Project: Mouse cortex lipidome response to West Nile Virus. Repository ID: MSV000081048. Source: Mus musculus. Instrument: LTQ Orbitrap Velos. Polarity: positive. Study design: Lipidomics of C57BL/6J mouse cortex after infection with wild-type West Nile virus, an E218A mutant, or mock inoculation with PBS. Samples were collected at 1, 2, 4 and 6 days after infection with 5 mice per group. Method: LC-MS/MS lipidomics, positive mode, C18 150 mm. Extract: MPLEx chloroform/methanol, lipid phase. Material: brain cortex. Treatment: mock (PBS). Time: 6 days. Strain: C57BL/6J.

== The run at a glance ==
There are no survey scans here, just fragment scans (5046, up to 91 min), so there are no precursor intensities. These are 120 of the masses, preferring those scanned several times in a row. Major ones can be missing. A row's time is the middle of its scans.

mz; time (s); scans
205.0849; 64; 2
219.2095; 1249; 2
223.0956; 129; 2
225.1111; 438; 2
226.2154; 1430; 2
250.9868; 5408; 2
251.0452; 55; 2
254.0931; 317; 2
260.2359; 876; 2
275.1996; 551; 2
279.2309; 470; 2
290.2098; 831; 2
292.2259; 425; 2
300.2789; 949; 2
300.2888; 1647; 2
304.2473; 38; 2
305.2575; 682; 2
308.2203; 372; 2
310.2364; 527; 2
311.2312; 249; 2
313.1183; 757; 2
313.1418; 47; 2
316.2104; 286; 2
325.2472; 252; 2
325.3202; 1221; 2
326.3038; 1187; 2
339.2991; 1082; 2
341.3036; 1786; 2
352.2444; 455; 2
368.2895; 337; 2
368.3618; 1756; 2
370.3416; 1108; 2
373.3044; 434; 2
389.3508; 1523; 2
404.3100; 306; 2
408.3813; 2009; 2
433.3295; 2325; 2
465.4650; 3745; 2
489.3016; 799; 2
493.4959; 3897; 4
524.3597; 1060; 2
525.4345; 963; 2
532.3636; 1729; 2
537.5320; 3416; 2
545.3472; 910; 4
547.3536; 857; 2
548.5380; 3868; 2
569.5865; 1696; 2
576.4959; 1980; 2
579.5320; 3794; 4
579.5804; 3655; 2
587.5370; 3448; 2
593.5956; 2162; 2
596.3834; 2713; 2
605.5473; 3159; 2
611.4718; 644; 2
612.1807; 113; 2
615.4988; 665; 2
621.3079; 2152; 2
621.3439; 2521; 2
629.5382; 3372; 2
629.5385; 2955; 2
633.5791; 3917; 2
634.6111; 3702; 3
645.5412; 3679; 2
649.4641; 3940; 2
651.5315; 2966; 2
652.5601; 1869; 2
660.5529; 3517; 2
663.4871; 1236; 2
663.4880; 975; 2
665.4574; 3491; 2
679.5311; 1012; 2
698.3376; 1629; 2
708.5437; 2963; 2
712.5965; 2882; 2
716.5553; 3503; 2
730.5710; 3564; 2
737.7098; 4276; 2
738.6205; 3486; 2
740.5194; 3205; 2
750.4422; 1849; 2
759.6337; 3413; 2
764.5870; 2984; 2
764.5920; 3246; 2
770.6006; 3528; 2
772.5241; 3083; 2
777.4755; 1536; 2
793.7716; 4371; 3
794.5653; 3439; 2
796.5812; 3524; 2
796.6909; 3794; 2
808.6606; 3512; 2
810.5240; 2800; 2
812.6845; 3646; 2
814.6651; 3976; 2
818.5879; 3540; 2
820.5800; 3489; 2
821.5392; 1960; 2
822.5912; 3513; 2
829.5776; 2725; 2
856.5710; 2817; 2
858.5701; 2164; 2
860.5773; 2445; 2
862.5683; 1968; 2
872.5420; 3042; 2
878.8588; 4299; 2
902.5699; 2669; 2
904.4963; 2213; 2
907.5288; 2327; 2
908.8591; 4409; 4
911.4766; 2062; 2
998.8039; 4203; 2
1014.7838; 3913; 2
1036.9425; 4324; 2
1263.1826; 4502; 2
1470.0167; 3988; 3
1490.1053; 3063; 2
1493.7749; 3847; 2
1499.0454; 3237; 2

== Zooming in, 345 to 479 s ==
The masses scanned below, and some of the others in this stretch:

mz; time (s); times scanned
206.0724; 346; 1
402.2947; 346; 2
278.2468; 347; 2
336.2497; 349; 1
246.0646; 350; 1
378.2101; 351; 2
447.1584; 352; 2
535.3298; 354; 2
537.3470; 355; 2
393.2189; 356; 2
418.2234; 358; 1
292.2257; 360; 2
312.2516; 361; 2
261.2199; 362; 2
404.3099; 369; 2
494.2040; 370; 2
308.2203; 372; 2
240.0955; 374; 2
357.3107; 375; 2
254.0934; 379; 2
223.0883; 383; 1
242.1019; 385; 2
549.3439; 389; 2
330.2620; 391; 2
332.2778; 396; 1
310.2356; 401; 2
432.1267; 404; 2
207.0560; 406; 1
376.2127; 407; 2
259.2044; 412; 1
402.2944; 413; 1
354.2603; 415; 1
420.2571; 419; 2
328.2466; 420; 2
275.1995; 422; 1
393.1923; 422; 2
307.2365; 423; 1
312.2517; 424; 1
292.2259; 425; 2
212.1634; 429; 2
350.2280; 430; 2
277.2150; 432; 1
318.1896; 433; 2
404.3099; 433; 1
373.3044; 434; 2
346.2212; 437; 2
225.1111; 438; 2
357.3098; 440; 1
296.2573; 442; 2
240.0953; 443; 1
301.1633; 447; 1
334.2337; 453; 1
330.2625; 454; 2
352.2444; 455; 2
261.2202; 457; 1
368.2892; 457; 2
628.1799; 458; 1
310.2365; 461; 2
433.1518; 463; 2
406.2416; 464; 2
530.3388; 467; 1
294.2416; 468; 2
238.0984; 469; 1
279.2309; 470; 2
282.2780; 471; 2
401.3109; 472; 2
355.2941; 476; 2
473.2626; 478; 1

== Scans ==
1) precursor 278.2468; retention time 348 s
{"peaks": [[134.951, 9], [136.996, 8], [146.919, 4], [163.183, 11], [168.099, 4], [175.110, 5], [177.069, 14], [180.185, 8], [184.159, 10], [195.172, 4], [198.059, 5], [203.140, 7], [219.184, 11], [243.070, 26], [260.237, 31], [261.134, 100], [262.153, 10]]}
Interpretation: Ion formula probably C18H32NO+. Some main peaks are unassigned, so the spectrum may be mixed.

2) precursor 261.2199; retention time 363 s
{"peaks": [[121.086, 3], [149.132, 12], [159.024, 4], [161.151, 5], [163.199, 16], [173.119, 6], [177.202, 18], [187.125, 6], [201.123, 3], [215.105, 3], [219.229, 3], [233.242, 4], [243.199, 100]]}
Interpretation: The ion is C18H29O+. This scan alone may not settle the call. Some main peaks are unassigned, so the spectrum may be mixed.

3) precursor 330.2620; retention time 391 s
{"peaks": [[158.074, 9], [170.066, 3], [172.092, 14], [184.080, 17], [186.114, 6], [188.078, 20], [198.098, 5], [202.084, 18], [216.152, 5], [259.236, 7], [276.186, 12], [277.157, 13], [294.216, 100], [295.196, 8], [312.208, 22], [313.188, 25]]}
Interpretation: Ion formula probably C18H36NO4+. Some main peaks are unassigned, so the spectrum may be mixed.

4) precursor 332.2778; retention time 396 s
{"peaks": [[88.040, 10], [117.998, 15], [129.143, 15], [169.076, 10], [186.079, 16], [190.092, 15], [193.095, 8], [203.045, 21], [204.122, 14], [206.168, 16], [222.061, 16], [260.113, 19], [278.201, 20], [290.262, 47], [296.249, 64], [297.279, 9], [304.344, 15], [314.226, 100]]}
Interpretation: Ion formula probably C18H38NO4+.

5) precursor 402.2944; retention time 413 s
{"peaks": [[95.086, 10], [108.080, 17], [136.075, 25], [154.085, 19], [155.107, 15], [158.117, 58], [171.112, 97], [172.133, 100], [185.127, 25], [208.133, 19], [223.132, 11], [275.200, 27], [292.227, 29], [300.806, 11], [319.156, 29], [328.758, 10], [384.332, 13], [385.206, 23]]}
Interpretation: Small ions: 172.133 C9H18NO2+, 155.107 C9H15O2+, 136.075 C8H10NO+, 108.080 C7H10N+. Commonly read as 136.075 (tyrosine immonium), though other structures fit. Ranked ion formulas (unconfirmed): C20H40N3O5+ 0.08.

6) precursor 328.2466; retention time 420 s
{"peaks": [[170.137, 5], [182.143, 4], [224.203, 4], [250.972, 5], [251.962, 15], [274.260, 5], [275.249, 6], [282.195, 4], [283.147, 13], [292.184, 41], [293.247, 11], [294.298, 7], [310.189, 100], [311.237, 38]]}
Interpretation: Ion formula probably C18H34NO4+. Some main peaks are unassigned, so the spectrum may be mixed.

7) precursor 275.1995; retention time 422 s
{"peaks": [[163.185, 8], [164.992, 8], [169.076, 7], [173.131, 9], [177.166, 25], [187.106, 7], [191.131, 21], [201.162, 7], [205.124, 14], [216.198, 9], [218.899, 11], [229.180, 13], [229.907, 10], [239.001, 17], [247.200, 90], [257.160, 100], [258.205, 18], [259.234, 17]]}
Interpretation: The ion is C18H27O2+. This scan alone may not settle the call. Some main peaks are unassigned, so the spectrum may be mixed.

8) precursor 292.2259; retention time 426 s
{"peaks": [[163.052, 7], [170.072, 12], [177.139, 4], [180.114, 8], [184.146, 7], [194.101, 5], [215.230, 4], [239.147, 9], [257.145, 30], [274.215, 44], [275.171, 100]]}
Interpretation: C18H30NO2+; most likely C18H29NO2 as [M+H]+. No structure assigned. Some main peaks are unassigned, so the spectrum may be mixed.

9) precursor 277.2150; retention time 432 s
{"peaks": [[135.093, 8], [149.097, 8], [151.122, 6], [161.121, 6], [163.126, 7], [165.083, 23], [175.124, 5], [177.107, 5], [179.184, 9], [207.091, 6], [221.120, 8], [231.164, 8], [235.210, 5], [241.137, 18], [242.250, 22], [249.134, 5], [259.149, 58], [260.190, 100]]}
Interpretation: Ion formula probably C18H29O2+. This scan alone may not settle the call. Some main peaks are unassigned, so the spectrum may be mixed.

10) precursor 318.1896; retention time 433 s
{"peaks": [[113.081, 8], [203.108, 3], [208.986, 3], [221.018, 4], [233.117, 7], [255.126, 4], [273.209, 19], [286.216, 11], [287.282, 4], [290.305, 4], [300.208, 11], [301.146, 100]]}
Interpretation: Ion formula probably C15H28NO6+. This scan alone may not settle the call. Some main peaks are unassigned, so the spectrum may be mixed.

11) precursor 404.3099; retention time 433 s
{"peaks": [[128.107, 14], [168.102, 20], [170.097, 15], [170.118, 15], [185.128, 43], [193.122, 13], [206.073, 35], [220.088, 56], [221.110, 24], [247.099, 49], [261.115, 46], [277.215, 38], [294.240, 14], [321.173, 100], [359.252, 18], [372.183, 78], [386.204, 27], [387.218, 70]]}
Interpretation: Small ions: 170.118 C9H16NO2+, 168.102 C9H14NO2+, 128.107 C7H14NO+.

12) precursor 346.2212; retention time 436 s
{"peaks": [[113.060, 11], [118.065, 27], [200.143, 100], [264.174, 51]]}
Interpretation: Small ions: 118.065 C8H8N+, 113.060 C6H9O2+.

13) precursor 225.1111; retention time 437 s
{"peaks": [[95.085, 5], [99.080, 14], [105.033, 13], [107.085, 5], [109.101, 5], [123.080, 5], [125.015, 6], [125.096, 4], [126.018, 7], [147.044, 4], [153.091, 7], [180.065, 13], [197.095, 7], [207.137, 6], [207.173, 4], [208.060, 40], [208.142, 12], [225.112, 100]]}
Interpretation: Ion formula probably C12H17O4+.

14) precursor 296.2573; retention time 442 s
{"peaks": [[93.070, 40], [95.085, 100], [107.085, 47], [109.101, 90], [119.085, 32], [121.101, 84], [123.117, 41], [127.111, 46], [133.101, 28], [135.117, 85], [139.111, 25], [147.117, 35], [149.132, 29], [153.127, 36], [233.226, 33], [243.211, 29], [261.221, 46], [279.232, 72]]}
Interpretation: The ion is C18H34NO2+.
Peaks:
- 93.070 = C7H9+
- 95.085 = C7H11+
- 107.085 = C8H11+ loss of C10H23NO2
- 109.101 = C8H13+ loss of C10H21NO2
- 119.085 = C9H11+
- 121.101 = C9H13+ loss of C9H21NO2
- 123.117 = C9H15+ loss of C9H19NO2
- 127.111 = C8H15O+ loss of C10H19NO
- 133.101 = C10H13+
- 135.117 = C10H15+ loss of C8H19NO2
- 139.111 = C9H15O+ loss of C9H19NO
- 147.117 = C11H15+
- 149.132 = C11H17+ loss of C7H17NO2
- 153.127 = C10H17O+ loss of C8H17NO
- 233.226 = C17H29+ loss of CH5NO2
- 243.211 = C18H27+ loss of 2 H2O + NH3
- 261.221 = C18H29O+ loss of H2O + NH3
- 279.232 = C18H31O2+ loss of NH3

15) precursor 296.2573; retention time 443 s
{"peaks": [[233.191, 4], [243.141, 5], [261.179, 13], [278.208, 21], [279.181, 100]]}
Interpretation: The ion is C18H34NO2+. This scan alone may not settle the call. Some main peaks are unassigned, so the spectrum may be mixed.

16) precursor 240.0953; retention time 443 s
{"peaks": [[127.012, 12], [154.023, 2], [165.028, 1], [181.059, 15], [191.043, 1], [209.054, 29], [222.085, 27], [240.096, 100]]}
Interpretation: Precursor loses H2O to 222.085, CH5N to 209.054.

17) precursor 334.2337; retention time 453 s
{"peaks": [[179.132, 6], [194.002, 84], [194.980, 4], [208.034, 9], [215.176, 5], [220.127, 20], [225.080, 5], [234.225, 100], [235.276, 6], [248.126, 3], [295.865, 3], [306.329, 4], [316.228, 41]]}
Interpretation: The ion is C18H33NNaO3+. This ion alone may not settle the call.

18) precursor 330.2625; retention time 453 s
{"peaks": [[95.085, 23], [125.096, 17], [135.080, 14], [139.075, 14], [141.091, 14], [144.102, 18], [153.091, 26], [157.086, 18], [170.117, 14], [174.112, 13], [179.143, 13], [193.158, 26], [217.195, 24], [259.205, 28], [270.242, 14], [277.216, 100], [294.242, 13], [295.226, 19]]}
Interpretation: The ion is C18H36NO4+.
Peaks:
- 95.085 = C7H11+
- 125.096 = C8H13O+
- 135.080 = C9H11O+
- 139.075 = C8H11O2+
- 141.091 = C8H13O2+ loss of C10H23NO2
- 153.091 = C9H13O2+
- 157.086 = C8H13O3+ loss of C10H23NO
- 170.117 = C9H16NO2+ loss of C9H20O2
- 174.112 = C8H16NO3+ loss of C10H20O
- 179.143 = C12H19O+
- 217.195 = C16H25+
- 259.205 = C18H27O+
- 270.242 = C16H32NO2+ loss of C2H4O2
- 277.216 = C18H29O2+ loss of 2 H2O + NH3
- 294.242 = C18H32NO2+ loss of 2 H2O
- 295.226 = C18H31O3+ loss of H2O + NH3

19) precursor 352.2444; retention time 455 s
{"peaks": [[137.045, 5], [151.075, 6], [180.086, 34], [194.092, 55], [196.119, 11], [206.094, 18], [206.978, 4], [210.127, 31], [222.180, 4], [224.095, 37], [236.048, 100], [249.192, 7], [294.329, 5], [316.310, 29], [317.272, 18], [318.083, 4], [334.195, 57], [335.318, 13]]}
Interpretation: The ion is C18H35NNaO4+. This scan alone may not settle the call. Some main peaks are unassigned, so the spectrum may be mixed.

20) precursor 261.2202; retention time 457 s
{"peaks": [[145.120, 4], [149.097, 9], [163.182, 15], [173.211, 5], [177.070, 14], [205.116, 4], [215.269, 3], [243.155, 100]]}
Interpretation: The ion is C18H29O+. This scan alone may not settle the call. Some main peaks are unassigned, so the spectrum may be mixed.

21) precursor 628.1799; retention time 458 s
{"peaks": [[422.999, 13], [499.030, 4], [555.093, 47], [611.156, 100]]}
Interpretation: Precursor loses NH3 to 611.156. Ranked ion formulas (unconfirmed): C22H34N3O18+ 0.61; C34H30NO11+ 0.27; C29H35NNaO11S+ 0.08. Assuming C22H34N3O18+: peaks explained: 611.156 C22H31N2O18+, 555.093 C18H23N2O18+, 422.999 C8H11N2O18+.

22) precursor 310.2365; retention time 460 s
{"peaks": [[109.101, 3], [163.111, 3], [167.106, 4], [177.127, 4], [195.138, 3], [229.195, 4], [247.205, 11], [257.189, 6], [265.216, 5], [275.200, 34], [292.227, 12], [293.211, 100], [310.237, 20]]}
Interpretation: The ion is C18H32NO3+.
Peaks:
- 247.205 = C17H27O+ loss of CH5NO2
- 257.189 = C18H25O+ loss of 2 H2O + NH3
- 265.216 = C17H29O2+ loss of CH3NO
- 275.200 = C18H27O2+ loss of H2O + NH3
- 292.227 = C18H30NO2+ loss of H2O
- 293.211 = C18H29O3+ loss of NH3
- 310.237 = C18H32NO3+ (precursor)

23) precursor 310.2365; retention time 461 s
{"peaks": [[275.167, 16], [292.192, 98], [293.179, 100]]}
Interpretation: Ion formula probably C18H32NO3+. This ion alone may not settle the call. Some main peaks are unassigned, so the spectrum may be mixed.

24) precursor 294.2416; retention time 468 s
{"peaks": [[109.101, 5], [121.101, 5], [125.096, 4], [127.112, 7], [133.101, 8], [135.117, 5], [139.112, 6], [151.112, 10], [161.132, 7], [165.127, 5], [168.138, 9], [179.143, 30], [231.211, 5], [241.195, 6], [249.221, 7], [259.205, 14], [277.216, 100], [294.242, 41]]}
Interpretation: The ion is C18H32NO2+.
Peaks:
- 109.101 = C8H13+ loss of C10H19NO2
- 121.101 = C9H13+ loss of C9H19NO2
- 125.096 = C8H13O+ loss of C10H19NO
- 127.112 = C8H15O+ loss of C10H17NO
- 133.101 = C10H13+ loss of C8H19NO2
- 135.117 = C10H15+ loss of C8H17NO2
- 139.112 = C9H15O+ loss of C9H17NO
- 151.112 = C10H15O+ loss of C8H17NO
- 161.132 = C12H17+ loss of C6H15NO2
- 165.127 = C11H17O+ loss of C7H15NO
- 168.138 = C10H18NO+ loss of C8H14O
- 179.143 = C12H19O+ loss of C6H13NO
- 231.211 = C17H27+ loss of CH5NO2
- 241.195 = C18H25+ loss of 2 H2O + NH3
- 249.221 = C17H29O+ loss of CH3NO
- 259.205 = C18H27O+ loss of H2O + NH3
- 277.216 = C18H29O2+ loss of NH3
- 294.242 = C18H32NO2+ (precursor)

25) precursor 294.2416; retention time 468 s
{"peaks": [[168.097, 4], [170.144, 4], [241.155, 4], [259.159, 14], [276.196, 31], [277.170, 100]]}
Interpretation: The ion is C18H32NO2+. This scan alone may not settle the call. Some main peaks are unassigned, so the spectrum may be mixed.

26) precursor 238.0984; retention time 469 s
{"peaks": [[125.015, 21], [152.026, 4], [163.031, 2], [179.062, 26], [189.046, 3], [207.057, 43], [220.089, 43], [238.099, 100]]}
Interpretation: Level 2: Ketamine | C13H16ClNO | [M+H]+ | CNC1(c2ccccc2Cl)CCCCC1=O.
Peaks:
- 125.015 = C7H6Cl+ chlorobenzyl
- 152.026 = C8H7ClN+ loss of C5H10O
- 163.031 = C10H8Cl+ loss of C3H9NO
- 179.062 = C11H12Cl+ loss of C2H5NO
- 189.046 = C12H10Cl+
- 207.057 = C12H12ClO+ loss of CH5N
- 220.089 = C13H15ClN+ loss of H2O
- 238.099 = C13H17ClNO+ (precursor)

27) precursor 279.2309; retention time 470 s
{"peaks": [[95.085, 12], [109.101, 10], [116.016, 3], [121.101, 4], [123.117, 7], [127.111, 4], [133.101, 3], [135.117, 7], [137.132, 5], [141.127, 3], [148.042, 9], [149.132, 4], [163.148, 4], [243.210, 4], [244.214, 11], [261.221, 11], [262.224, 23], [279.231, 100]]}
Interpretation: The ion is C18H31O2+.
Peaks:
- 95.085 = C7H11+ loss of C11H20O2
- 109.101 = C8H13+ loss of C10H18O2
- 121.101 = C9H13+ loss of C9H18O2
- 123.117 = C9H15+ loss of C9H16O2
- 127.111 = C8H15O+ loss of C10H16O
- 133.101 = C10H13+ loss of C8H18O2
- 135.117 = C10H15+ loss of C8H16O2
- 137.132 = C10H17+ loss of C8H14O2
- 141.127 = C9H17O+ loss of C9H14O
- 149.132 = C11H17+ loss of C7H14O2
- 163.148 = C12H19+ loss of C6H12O2
- 243.210 = C18H27+ loss of 2 H2O
- 261.221 = C18H29O+ loss of H2O
- 279.231 = C18H31O2+ (precursor)

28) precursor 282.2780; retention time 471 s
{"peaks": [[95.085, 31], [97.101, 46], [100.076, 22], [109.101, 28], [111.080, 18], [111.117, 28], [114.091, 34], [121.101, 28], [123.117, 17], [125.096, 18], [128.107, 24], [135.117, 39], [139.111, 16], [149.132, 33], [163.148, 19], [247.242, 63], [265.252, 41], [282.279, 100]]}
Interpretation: A weak lead: FA 18:1 amide, C18H35NO, [M+H]+.
Peaks:
- 95.085 = C7H11+ loss of C11H25NO
- 97.101 = C7H13+ loss of C11H23NO
- 100.076 = C5H10NO+ loss of C13H26
- 109.101 = C8H13+ loss of C10H23NO
- 111.080 = C7H11O+ loss of C11H25N
- 111.117 = C8H15+ loss of C10H21NO
- 114.091 = C6H12NO+ loss of C12H24
- 121.101 = C9H13+
- 123.117 = C9H15+ loss of C9H21NO
- 125.096 = C8H13O+ loss of C10H23N
- 128.107 = C7H14NO+ loss of C11H22
- 135.117 = C10H15+
- 139.111 = C9H15O+ loss of C9H21N
- 149.132 = C11H17+
- 247.242 = C18H31+ loss of H2O + NH3
- 265.252 = C18H33O+ loss of NH3
- 282.279 = C18H36NO+ (precursor)

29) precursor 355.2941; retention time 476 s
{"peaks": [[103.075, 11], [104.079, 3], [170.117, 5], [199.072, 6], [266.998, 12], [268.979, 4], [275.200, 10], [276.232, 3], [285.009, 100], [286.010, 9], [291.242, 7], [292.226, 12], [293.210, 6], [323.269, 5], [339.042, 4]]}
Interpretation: Likely siloxane background ion.

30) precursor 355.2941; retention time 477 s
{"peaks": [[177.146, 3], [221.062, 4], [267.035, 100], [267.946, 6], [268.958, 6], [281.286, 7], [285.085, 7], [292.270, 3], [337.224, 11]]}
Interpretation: The ion is C20H39N2O3+. This ion alone may not settle the call. Some main peaks are unassigned, so the spectrum may be mixed.

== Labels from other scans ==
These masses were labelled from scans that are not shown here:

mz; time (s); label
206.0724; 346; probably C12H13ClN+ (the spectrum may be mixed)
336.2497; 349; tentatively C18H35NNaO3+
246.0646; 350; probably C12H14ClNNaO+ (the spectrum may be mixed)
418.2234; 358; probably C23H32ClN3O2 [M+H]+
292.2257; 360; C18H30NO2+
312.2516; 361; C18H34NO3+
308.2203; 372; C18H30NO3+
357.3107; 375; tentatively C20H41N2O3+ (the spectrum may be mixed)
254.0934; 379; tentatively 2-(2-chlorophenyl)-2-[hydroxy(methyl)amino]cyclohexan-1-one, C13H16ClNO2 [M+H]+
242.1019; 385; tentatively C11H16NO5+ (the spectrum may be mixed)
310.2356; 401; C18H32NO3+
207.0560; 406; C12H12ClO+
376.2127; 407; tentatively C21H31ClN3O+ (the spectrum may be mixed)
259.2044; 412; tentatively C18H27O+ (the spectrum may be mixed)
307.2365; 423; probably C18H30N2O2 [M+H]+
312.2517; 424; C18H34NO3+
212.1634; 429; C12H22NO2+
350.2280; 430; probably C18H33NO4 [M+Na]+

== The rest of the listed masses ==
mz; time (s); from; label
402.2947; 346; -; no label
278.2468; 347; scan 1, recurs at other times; tentatively C18H32NO+ (the spectrum may be mixed) (perhaps background, or a peak's tail)
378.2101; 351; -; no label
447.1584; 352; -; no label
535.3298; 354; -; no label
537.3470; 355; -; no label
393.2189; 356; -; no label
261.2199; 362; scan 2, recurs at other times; probably C18H29O+ (the spectrum may be mixed) (perhaps background, or a peak's tail)
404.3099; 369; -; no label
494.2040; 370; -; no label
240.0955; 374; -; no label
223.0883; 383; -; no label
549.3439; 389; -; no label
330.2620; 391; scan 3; tentatively C18H36NO4+ (the spectrum may be mixed)
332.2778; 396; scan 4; tentatively C18H38NO4+
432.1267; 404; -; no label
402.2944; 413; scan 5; no label
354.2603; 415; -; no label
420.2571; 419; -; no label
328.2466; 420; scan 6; tentatively C18H34NO4+ (the spectrum may be mixed)
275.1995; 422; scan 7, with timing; probably [M+H-NH3]+ of the molecule that gives 292.2259 (C18H29NO2)
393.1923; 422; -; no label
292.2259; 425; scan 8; probably C18H29NO2 [M+H]+ (the spectrum may be mixed)
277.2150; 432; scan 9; tentatively C18H29O2+ (the spectrum may be mixed)
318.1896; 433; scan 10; tentatively C15H28NO6+ (the spectrum may be mixed)
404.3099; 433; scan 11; no label
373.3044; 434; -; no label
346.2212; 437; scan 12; no label
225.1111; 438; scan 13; tentatively C12H17O4+
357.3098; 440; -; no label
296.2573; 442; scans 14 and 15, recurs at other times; C18H34NO2+ (perhaps background, or a peak's tail)
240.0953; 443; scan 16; no label
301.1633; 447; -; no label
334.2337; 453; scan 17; probably C18H33NNaO3+
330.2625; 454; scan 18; C18H36NO4+
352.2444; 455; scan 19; probably C18H35NNaO4+ (the spectrum may be mixed)
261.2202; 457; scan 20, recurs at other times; probably C18H29O+ (the spectrum may be mixed) (perhaps background, or a peak's tail)
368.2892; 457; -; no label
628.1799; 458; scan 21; no label
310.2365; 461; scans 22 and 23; C18H32NO3+
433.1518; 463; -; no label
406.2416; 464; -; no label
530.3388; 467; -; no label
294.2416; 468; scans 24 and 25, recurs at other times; C18H32NO2+ (perhaps background, or a peak's tail)
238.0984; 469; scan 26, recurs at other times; putatively Ketamine, C13H16ClNO [M+H]+ (perhaps background, or a peak's tail)
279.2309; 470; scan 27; C18H31O2+
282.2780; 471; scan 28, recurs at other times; tentatively FA 18:1 amide, C18H35NO [M+H]+, usually a lab contaminant (perhaps background, or a peak's tail)
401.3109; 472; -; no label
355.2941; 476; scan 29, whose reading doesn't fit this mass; no label
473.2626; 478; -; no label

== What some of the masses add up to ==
- At 425 s, 2 masses probably come from one molecule, C18H29NO2: 292.2259 [M+H]+ and 275.1995 [M+H-NH3]+.